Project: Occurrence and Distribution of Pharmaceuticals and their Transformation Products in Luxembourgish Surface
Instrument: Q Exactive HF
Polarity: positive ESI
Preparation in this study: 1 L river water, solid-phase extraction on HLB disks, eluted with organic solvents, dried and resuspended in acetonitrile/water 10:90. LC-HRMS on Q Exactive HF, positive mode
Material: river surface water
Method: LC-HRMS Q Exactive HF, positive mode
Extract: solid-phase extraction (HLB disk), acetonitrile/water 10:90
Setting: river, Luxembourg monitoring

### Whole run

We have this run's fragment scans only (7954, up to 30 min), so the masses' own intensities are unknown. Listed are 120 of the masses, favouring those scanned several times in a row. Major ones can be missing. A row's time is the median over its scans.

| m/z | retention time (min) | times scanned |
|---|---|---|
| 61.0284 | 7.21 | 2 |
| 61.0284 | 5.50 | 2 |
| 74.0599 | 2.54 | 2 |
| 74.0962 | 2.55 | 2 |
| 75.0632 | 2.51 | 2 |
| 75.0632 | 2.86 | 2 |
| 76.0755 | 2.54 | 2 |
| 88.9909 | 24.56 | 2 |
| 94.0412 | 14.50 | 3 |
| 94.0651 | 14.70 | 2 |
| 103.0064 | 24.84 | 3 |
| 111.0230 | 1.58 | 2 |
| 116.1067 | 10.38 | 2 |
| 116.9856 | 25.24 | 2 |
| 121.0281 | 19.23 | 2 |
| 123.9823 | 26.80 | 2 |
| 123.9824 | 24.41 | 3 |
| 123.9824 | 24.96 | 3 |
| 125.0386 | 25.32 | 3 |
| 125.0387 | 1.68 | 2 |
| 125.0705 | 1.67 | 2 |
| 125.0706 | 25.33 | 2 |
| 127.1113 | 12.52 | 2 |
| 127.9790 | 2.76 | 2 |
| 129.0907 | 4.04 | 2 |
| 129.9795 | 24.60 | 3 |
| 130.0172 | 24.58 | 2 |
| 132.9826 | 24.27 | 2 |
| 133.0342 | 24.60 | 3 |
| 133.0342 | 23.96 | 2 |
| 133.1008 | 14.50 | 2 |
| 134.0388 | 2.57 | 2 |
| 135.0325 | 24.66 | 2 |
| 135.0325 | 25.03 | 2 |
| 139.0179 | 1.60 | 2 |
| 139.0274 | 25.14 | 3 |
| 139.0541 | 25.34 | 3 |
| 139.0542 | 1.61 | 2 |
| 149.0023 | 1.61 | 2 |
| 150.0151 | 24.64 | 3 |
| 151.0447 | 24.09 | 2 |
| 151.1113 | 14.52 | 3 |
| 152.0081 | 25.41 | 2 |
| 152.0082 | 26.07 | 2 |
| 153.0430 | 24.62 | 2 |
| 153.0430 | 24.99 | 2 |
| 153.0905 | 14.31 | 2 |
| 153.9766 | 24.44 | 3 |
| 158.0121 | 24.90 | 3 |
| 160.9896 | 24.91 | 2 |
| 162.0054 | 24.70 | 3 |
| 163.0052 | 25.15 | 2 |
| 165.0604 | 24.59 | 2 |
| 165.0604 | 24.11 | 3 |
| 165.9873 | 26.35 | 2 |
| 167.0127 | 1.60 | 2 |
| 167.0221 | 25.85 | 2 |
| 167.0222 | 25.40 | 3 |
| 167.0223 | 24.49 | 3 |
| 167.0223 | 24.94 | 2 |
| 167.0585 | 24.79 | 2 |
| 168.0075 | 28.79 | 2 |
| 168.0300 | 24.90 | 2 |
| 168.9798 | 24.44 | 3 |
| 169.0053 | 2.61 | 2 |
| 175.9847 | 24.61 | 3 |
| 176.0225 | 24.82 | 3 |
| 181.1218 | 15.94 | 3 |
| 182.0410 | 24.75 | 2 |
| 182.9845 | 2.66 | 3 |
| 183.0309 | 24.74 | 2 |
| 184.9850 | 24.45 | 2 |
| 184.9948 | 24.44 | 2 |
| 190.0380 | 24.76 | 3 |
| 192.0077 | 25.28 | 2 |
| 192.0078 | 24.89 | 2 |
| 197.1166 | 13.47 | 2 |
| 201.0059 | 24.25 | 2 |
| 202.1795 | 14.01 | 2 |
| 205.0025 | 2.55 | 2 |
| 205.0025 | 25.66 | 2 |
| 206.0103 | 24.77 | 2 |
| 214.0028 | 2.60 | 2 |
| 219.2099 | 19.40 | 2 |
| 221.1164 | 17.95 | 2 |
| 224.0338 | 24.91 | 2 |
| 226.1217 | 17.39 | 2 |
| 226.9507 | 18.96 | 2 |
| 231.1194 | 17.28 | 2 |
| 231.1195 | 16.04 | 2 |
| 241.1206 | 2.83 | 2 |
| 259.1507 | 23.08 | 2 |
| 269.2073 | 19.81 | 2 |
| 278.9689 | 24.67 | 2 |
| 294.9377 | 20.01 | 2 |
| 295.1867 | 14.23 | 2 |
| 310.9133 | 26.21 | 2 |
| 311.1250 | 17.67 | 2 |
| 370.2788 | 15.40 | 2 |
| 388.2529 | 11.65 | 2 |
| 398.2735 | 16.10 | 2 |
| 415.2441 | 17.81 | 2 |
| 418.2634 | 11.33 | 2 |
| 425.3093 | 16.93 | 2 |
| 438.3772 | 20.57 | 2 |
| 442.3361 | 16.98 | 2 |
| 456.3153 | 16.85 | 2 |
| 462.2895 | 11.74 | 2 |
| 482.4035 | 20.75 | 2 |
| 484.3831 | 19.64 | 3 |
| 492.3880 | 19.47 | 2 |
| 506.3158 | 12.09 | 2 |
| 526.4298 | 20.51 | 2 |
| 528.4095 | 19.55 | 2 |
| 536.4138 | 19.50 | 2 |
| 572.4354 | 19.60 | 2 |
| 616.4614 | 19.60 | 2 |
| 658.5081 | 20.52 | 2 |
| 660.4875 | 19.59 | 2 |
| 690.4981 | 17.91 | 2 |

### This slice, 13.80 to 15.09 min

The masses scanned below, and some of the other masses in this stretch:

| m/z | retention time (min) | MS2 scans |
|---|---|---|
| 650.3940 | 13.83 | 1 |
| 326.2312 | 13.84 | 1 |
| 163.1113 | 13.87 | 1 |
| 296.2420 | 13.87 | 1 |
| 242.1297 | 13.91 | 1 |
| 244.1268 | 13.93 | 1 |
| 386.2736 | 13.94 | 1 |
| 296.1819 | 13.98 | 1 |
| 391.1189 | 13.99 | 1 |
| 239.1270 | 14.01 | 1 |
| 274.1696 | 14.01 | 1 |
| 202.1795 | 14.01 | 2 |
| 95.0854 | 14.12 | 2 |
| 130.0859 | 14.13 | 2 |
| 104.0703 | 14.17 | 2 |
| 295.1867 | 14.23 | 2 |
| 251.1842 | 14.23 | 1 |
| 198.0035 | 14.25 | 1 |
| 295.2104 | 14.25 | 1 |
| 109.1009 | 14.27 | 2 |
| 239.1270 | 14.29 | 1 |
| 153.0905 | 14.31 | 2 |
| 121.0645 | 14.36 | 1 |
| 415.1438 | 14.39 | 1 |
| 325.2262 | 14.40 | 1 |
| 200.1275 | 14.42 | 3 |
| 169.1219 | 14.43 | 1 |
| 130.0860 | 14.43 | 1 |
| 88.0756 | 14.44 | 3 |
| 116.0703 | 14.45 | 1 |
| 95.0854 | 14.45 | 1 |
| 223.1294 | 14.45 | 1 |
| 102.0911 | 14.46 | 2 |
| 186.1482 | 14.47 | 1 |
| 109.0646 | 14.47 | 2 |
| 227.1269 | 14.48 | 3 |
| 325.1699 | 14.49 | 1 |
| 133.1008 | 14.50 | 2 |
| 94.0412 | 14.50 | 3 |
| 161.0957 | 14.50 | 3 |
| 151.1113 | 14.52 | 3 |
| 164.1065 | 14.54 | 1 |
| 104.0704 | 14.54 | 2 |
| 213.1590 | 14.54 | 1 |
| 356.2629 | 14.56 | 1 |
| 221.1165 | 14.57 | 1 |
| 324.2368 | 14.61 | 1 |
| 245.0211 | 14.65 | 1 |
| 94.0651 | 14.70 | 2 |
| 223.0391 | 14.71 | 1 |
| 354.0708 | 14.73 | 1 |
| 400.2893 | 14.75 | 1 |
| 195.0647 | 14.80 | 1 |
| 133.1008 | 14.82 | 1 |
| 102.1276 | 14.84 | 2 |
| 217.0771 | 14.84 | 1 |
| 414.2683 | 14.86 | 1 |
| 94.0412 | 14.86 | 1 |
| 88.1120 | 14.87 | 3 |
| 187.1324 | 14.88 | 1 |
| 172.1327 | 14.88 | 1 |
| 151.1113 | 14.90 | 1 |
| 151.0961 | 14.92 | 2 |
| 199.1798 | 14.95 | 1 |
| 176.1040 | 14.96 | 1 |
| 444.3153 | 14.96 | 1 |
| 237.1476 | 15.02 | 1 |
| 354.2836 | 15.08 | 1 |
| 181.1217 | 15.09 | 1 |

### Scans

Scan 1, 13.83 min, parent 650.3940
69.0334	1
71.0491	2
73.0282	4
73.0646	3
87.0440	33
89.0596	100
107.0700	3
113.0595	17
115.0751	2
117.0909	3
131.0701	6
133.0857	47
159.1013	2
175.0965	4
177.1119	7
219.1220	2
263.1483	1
C28H60NO15+; most likely C28H56O15 as [M+NH4]+. No structure assigned. Confidence 0.90.
Assigned peaks:
- 177.1119: C8H17O4+
- 175.0965: C8H15O4+
- 133.0857: C6H13O3+
- 131.0701: C6H11O3+
- 113.0595: C6H9O2+
- 89.0596: C4H9O2+
- 87.0440: C4H7O2+
Structure candidates, most likely first:
- COC(=O)CCOCCOCCOCCOCCOCCOCCOCCOCCOCCOCCOCCOCCO as [M+NH4]+ (0.24)
- CC(=O)OCCOCCOCCOCCOCCOCCOCCOCCOCCOCCOCCOCCOCCO as [M+NH4]+ (0.09)
- NOCCOCCOCCOCCOCCOCCOCCOCCOCCOCCOCCOCCOCCOCCO as [M+H]+ (0.07)
- O=CCOCCOCCOCCOCCOCCOCCOCCOCCOCCOCCOCCOCCOCCO as [M+NH4]+ (in silico) (0.03)
- none of these (0.57)

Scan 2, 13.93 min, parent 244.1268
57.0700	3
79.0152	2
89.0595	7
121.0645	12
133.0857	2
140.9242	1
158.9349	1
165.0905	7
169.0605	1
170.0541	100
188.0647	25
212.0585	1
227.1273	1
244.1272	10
Ion formula probably C13H21ClNO+. The selected precursor is its M+2 isotope peak.

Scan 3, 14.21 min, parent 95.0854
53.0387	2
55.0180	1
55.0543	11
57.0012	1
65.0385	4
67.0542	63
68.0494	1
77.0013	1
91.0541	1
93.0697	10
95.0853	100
Ion formula C7H11+; adduct and structure open. May be an in-source fragment. Confidence 1.00.
Assigned peaks:
- 95.0853: precursor
- 67.0542: C5H7+
- 65.0385: C5H5+
- 55.0543: C4H7+

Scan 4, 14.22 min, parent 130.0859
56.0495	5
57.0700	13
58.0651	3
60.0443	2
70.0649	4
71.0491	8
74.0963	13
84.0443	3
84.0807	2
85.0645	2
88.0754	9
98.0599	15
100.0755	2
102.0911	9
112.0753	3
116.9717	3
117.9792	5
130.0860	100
Ion formula C6H12NO2+; adduct and structure open. Confidence 1.00.
Assigned peaks:
- 130.0860: precursor
- 112.0753: C6H10NO+
- 102.0911: C5H12NO+
- 100.0755: C5H10NO+
- 98.0599: C5H8NO+
- 88.0754: C4H10NO+
- 85.0645: C5H9O+
- 84.0807: C5H10N+
- 84.0443: C4H6NO+
- 74.0963: C4H12N+
- 71.0491: C4H7O+
- 70.0649: C4H8N+
- 60.0443: C2H6NO+
- 58.0651: C3H8N+
- 57.0700: C4H9+
- 56.0495: C3H6N+

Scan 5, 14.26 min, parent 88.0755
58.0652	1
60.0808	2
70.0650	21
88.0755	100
C4H10NO+; most likely C4H9NO as [M+H]+. No structure assigned. Confidence 0.98.
Assigned peaks:
- 88.0755: precursor
- 70.0650: C4H8N+
- 60.0808: C3H10N+
- 58.0652: C3H8N+
Structure candidates for C4H9NO [M+H]+, most likely first:
- 2-(1-Aziridinyl)ethanol, OCCN1CC1 (0.17)
- (1-methylaziridin-2-yl)methanol, CN1CC1CO (0.09)
- 3-aminobut-3-en-2-ol, C=C(N)C(C)O (0.08)
- none of these (0.66)

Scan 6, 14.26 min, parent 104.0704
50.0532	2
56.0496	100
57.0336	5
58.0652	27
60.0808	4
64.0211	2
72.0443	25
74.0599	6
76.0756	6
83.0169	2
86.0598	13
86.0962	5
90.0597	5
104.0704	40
Ion formula C4H10NO2+; adduct and structure open. Confidence 1.00.
Assigned peaks:
- 104.0704: precursor
- 86.0598: C4H8NO+
- 76.0756: C3H10NO+
- 74.0599: C3H8NO+
- 72.0443: C3H6NO+
- 58.0652: C3H8N+
- 57.0336: C3H5O+
- 56.0496: C3H6N+

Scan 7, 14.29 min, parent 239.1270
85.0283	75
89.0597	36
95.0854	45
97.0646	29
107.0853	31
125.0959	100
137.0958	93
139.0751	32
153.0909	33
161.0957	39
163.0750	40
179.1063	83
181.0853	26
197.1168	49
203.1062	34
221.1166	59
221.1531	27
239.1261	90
C13H19O4+; most likely C13H18O4 as [M+H]+. No structure assigned. Confidence 0.94.
Assigned peaks:
- 239.1261: precursor
- 221.1166: C13H17O3+
- 203.1062: C13H15O2+
- 197.1168: C11H17O3+
- 181.0853: C10H13O3+
- 179.1063: C11H15O2+
- 163.0750: C10H11O2+
- 161.0957: C11H13O+
- 153.0909: C9H13O2+
- 139.0751: C8H11O2+
- 137.0958: C9H13O+
- 125.0959: C8H13O+
- 107.0853: C8H11+
- 97.0646: C6H9O+
- 95.0854: C7H11+
- 89.0597: C4H9O2+
- 85.0283: C4H5O2+

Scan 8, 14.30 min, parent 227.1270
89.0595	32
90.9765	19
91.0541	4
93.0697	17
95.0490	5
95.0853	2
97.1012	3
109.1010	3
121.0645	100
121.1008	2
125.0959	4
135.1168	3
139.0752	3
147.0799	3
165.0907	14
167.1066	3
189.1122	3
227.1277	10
Ion formula probably C12H19O4+. Confidence 0.82.
Assigned peaks:
- 227.1277: precursor
- 165.0907: C10H13O2+
- 125.0959: C8H13O+
- 121.0645: C8H9O+
- 95.0490: C6H7O+
- 93.0697: C7H9+
- 89.0595: C4H9O2+

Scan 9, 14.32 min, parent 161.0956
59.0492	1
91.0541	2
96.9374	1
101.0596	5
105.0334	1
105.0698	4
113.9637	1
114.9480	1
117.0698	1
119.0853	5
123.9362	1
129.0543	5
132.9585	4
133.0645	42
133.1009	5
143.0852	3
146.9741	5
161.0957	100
Ion formula C11H13O+; adduct and structure open. Confidence 1.00.
Assigned peaks:
- 161.0957: precursor
- 143.0852: C11H11+
- 133.1009: C10H13+
- 133.0645: C9H9O+
- 119.0853: C9H11+
- 105.0698: C8H9+
- 91.0541: C7H7+

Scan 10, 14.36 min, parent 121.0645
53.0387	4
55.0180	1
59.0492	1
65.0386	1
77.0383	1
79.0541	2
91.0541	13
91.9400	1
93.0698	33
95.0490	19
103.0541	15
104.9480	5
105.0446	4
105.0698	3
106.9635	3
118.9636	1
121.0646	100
Ion formula C8H9O+; adduct and structure open. Confidence 1.00.
Assigned peaks:
- 121.0646: precursor
- 103.0541: C8H7+
- 95.0490: C6H7O+
- 93.0698: C7H9+
- 91.0541: C7H7+
- 79.0541: C6H7+
- 53.0387: C4H5+

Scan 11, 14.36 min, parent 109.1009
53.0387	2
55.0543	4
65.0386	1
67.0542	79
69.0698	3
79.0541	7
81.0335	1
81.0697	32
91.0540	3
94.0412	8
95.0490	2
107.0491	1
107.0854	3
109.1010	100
Ion formula C8H13+; adduct and structure open. Confidence 1.00.
Assigned peaks:
- 109.1010: precursor
- 81.0697: C6H9+
- 79.0541: C6H7+
- 67.0542: C5H7+
- 55.0543: C4H7+

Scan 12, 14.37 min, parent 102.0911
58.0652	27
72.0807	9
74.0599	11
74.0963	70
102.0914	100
Ion formula C5H12NO+; adduct and structure open. Confidence 0.94.
Assigned peaks:
- 102.0914: precursor
- 74.0963: C4H12N+
- 74.0599: C3H8NO+
- 72.0807: C4H10N+
- 58.0652: C3H8N+

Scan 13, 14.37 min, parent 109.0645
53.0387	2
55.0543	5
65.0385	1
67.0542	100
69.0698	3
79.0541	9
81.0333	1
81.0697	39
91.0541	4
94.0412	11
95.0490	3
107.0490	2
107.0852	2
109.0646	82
Ion formula C7H9O+; adduct and structure open. Confidence 1.00.
Assigned peaks:
- 109.0646: precursor
- 94.0412: C6H6O+•
- 81.0697: C6H9+
- 79.0541: C6H7+
- 67.0542: C5H7+
- 55.0543: C4H7+

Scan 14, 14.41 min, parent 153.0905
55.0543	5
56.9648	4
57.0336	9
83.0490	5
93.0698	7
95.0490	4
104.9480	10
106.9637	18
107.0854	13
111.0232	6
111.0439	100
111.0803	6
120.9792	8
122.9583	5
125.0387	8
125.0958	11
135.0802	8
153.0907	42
Ion formula C9H13O2+; adduct and structure open. Confidence 0.99.
Assigned peaks:
- 153.0907: precursor
- 135.0802: C9H11O+
- 125.0958: C8H13O+
- 111.0803: C7H11O+
- 111.0439: C6H7O2+
- 107.0854: C8H11+
- 95.0490: C6H7O+
- 93.0698: C7H9+
- 83.0490: C5H7O+
- 57.0336: C3H5O+
- 55.0543: C4H7+

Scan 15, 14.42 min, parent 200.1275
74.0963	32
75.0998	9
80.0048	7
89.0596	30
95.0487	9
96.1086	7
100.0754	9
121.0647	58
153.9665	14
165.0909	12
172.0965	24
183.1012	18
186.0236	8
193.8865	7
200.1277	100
Ion formula C10H18NO3+; adduct and structure open. Confidence 0.99. Class: Phenol ethers.
Assigned peaks:
- 200.1277: precursor
- 183.1012: C10H15O3+
- 172.0965: C8H14NO3+
- 165.0909: C10H13O2+
- 121.0647: C8H9O+
- 95.0487: C6H7O+
- 89.0596: C4H9O2+

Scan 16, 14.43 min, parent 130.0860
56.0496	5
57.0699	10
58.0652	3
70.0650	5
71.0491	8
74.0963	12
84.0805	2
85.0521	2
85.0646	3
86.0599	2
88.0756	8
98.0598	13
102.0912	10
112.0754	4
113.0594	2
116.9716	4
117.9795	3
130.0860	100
Ion formula C6H12NO2+; adduct and structure open. Confidence 1.00.
Assigned peaks:
- 130.0860: precursor
- 113.0594: C6H9O2+
- 112.0754: C6H10NO+
- 102.0912: C5H12NO+
- 98.0598: C5H8NO+
- 88.0756: C4H10NO+
- 86.0599: C4H8NO+
- 85.0646: C5H9O+
- 84.0805: C5H10N+
- 74.0963: C4H12N+
- 71.0491: C4H7O+
- 70.0650: C4H8N+
- 58.0652: C3H8N+
- 57.0699: C4H9+
- 56.0496: C3H6N+

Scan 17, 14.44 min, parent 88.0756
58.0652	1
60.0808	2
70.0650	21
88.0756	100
C4H10NO+; most likely C4H9NO as [M+H]+. No structure assigned. Confidence 0.98.
Assigned peaks:
- 88.0756: precursor
- 70.0650: C4H8N+
- 60.0808: C3H10N+
- 58.0652: C3H8N+
Structure candidates for C4H9NO [M+H]+, most likely first:
- 2-(1-Aziridinyl)ethanol, OCCN1CC1 (0.18)
- (1-methylaziridin-2-yl)methanol, CN1CC1CO (0.09)
- 2-(methylamino)prop-2-en-1-ol, C=C(CO)NC (0.08)
- none of these (0.65)

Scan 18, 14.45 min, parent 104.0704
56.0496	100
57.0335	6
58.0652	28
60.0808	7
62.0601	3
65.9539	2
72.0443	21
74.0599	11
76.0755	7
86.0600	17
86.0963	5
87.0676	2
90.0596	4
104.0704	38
Ion formula C4H10NO2+; adduct and structure open. Confidence 1.00.
Assigned peaks:
- 104.0704: precursor
- 86.0600: C4H8NO+
- 76.0755: C3H10NO+
- 74.0599: C3H8NO+
- 72.0443: C3H6NO+
- 60.0808: C3H10N+
- 58.0652: C3H8N+
- 57.0335: C3H5O+
- 56.0496: C3H6N+

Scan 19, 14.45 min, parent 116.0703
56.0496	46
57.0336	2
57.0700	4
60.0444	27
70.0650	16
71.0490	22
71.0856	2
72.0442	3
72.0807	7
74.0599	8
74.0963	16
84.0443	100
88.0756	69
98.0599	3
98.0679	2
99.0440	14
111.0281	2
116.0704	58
Ion formula C5H10NO2+; adduct and structure open. Confidence 1.00.
Assigned peaks:
- 116.0704: precursor
- 99.0440: C5H7O2+
- 88.0756: C4H10NO+
- 84.0443: C4H6NO+
- 74.0599: C3H8NO+
- 72.0807: C4H10N+
- 71.0490: C4H7O+
- 70.0650: C4H8N+
- 60.0444: C2H6NO+
- 56.0496: C3H6N+

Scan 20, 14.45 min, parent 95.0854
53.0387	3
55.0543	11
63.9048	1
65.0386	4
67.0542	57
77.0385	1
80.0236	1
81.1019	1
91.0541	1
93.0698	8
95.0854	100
Ion formula C7H11+; adduct and structure open. Confidence 1.00.
Assigned peaks:
- 95.0854: precursor
- 67.0542: C5H7+
- 65.0386: C5H5+
- 55.0543: C4H7+
- 53.0387: C4H5+

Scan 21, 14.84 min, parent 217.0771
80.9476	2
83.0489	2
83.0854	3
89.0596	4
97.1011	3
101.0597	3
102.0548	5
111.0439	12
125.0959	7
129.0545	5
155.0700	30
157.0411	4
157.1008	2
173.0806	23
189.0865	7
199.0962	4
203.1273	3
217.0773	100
Ion formula probably C13H14OP+. A better scan would help confirm this.

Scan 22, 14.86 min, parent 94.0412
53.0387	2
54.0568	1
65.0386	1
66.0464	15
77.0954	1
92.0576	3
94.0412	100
Neutral losses: CO to 66.0464. By mass alone: 65.0386 C5H5+, 53.0387 C4H5+.

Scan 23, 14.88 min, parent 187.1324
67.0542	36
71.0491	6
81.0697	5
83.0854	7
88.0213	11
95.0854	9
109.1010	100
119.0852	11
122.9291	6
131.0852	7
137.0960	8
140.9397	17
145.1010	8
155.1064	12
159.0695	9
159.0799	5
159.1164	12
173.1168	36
C10H19O3+; most likely C10H18O3 as [M+H]+. No structure assigned. Confidence 0.87.
Assigned peaks:
- 173.1168: C9H17O3+
- 155.1064: C9H15O2+
- 137.0960: C9H13O+
- 119.0852: C9H11+
- 109.1010: C8H13+
- 95.0854: C7H11+
- 83.0854: C6H11+
- 81.0697: C6H9+
- 71.0491: C4H7O+
- 67.0542: C5H7+

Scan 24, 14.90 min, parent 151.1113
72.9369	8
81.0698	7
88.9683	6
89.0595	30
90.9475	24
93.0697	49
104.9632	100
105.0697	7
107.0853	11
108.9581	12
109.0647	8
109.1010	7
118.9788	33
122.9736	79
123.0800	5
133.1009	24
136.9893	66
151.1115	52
Ion formula probably C10H15O+. Much of the strong signal is not assigned to this ion.

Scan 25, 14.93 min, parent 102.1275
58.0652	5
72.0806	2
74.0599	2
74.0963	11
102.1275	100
Likely Triethylamine, CCN(CC)CC (C6H15N, [M+H]+). Confidence 0.77. Class: Organonitrogen compounds.
Assigned peaks:
- 102.1275: precursor
- 74.0963: C4H12N+
- 72.0806: C4H10N+
- 58.0652: C3H8N+
Structure candidates for C6H15N [M+H]+, most likely first:
- Triethylamine, CCN(CC)CC (0.77)
- none of these (0.23)

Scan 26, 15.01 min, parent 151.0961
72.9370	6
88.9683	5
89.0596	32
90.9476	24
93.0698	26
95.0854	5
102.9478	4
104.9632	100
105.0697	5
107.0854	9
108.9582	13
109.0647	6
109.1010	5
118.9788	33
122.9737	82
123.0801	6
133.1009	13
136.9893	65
C6H15O4+; most likely C6H14O4 as [M+H]+. No structure assigned. Much of the strong signal is not assigned to this ion.

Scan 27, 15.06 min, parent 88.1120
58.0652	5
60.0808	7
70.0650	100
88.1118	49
Ion formula C5H14N+; adduct and structure open.

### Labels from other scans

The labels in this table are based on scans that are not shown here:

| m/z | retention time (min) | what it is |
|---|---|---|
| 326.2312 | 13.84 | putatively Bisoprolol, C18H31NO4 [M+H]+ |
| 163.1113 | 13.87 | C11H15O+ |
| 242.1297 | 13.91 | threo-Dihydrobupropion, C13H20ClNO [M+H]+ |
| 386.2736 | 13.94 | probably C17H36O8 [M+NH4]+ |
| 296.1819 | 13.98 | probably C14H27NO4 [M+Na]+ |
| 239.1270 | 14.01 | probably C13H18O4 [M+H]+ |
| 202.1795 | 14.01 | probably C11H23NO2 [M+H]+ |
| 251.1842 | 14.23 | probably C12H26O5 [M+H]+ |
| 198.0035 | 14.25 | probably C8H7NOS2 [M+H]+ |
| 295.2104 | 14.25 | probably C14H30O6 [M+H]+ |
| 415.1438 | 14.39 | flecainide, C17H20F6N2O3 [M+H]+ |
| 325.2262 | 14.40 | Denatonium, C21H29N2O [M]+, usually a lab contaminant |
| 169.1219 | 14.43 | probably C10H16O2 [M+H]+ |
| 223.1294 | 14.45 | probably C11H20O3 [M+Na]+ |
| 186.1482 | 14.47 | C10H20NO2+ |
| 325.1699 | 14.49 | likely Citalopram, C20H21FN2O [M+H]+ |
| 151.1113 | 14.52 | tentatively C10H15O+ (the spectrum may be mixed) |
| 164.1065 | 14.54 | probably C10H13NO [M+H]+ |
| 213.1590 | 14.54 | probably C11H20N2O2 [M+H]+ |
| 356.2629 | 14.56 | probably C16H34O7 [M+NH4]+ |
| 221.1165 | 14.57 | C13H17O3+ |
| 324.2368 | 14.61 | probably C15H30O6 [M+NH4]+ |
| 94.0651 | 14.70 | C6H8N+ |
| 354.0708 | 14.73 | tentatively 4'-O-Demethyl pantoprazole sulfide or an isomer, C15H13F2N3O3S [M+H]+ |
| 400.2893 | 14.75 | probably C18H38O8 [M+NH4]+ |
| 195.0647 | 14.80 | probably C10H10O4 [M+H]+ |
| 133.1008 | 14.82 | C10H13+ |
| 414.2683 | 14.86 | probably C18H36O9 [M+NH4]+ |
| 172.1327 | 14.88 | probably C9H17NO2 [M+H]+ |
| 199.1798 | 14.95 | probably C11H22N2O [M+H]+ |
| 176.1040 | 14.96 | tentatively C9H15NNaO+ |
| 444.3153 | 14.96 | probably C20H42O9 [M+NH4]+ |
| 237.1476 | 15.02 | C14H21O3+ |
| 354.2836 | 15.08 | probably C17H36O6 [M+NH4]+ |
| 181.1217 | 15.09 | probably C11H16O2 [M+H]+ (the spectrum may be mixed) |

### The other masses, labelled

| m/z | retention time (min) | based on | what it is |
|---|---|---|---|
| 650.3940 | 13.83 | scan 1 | probably C28H56O15 [M+NH4]+, in a PEG-type series, so probably a contaminant |
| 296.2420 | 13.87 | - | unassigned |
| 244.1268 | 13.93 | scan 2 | perhaps an isotope peak of C13H21ClNO+ |
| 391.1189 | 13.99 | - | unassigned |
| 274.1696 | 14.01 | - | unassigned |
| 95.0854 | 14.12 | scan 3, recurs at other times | C7H11+ (perhaps background, or a peak's tail) |
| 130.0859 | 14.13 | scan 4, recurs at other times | C6H12NO2+ (perhaps background, or a peak's tail) |
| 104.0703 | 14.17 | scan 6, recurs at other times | C4H10NO2+ (perhaps background, or a peak's tail) |
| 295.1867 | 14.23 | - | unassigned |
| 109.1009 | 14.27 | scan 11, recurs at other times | C8H13+ (perhaps background, or a peak's tail) |
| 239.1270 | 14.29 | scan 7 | probably C13H18O4 [M+H]+ |
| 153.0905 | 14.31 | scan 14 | C9H13O2+ |
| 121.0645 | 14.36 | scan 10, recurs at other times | C8H9O+ (perhaps background, or a peak's tail) |
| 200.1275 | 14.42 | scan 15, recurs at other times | C10H18NO3+ (perhaps background, or a peak's tail) |
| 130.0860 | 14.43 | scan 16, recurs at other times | C6H12NO2+ (perhaps background, or a peak's tail) |
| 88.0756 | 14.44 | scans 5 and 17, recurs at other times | probably C4H9NO [M+H]+ (perhaps background, or a peak's tail) |
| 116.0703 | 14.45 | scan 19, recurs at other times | C5H10NO2+ (perhaps background, or a peak's tail) |
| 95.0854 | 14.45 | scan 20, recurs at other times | C7H11+ (perhaps background, or a peak's tail) |
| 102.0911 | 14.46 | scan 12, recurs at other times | C5H12NO+ (perhaps background, or a peak's tail) |
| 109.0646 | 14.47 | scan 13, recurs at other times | C7H9O+ (perhaps background, or a peak's tail) |
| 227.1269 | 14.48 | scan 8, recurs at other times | tentatively C12H19O4+ (perhaps background, or a peak's tail) |
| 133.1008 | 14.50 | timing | probably [M+H-2H2O]+ of the molecule that gives 169.1219 (C10H16O2) |
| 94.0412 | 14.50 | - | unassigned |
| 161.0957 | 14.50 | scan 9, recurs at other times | C11H13O+ (perhaps background, or a peak's tail) |
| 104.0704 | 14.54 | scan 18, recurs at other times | C4H10NO2+ (perhaps background, or a peak's tail) |
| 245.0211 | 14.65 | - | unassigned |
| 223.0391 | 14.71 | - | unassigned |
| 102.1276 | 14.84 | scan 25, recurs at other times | likely Triethylamine, C6H15N [M+H]+, usually a lab contaminant (perhaps background, or a peak's tail) |
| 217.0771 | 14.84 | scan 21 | tentatively C13H14OP+ |
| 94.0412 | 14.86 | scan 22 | unassigned |
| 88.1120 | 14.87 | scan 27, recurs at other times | probably C5H14N+ (perhaps background, or a peak's tail) |
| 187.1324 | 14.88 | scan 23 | probably C10H18O3 [M+H]+ |
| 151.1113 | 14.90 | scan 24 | tentatively C10H15O+ (the spectrum may be mixed) |
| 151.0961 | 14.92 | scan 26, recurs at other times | probably C6H14O4 [M+H]+ (the spectrum may be mixed) (perhaps background, or a peak's tail) |

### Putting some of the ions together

- At 14.43 min, 2 masses probably come from one molecule, C10H16O2: 169.1219 [M+H]+ and 133.1008 [M+H-2H2O]+.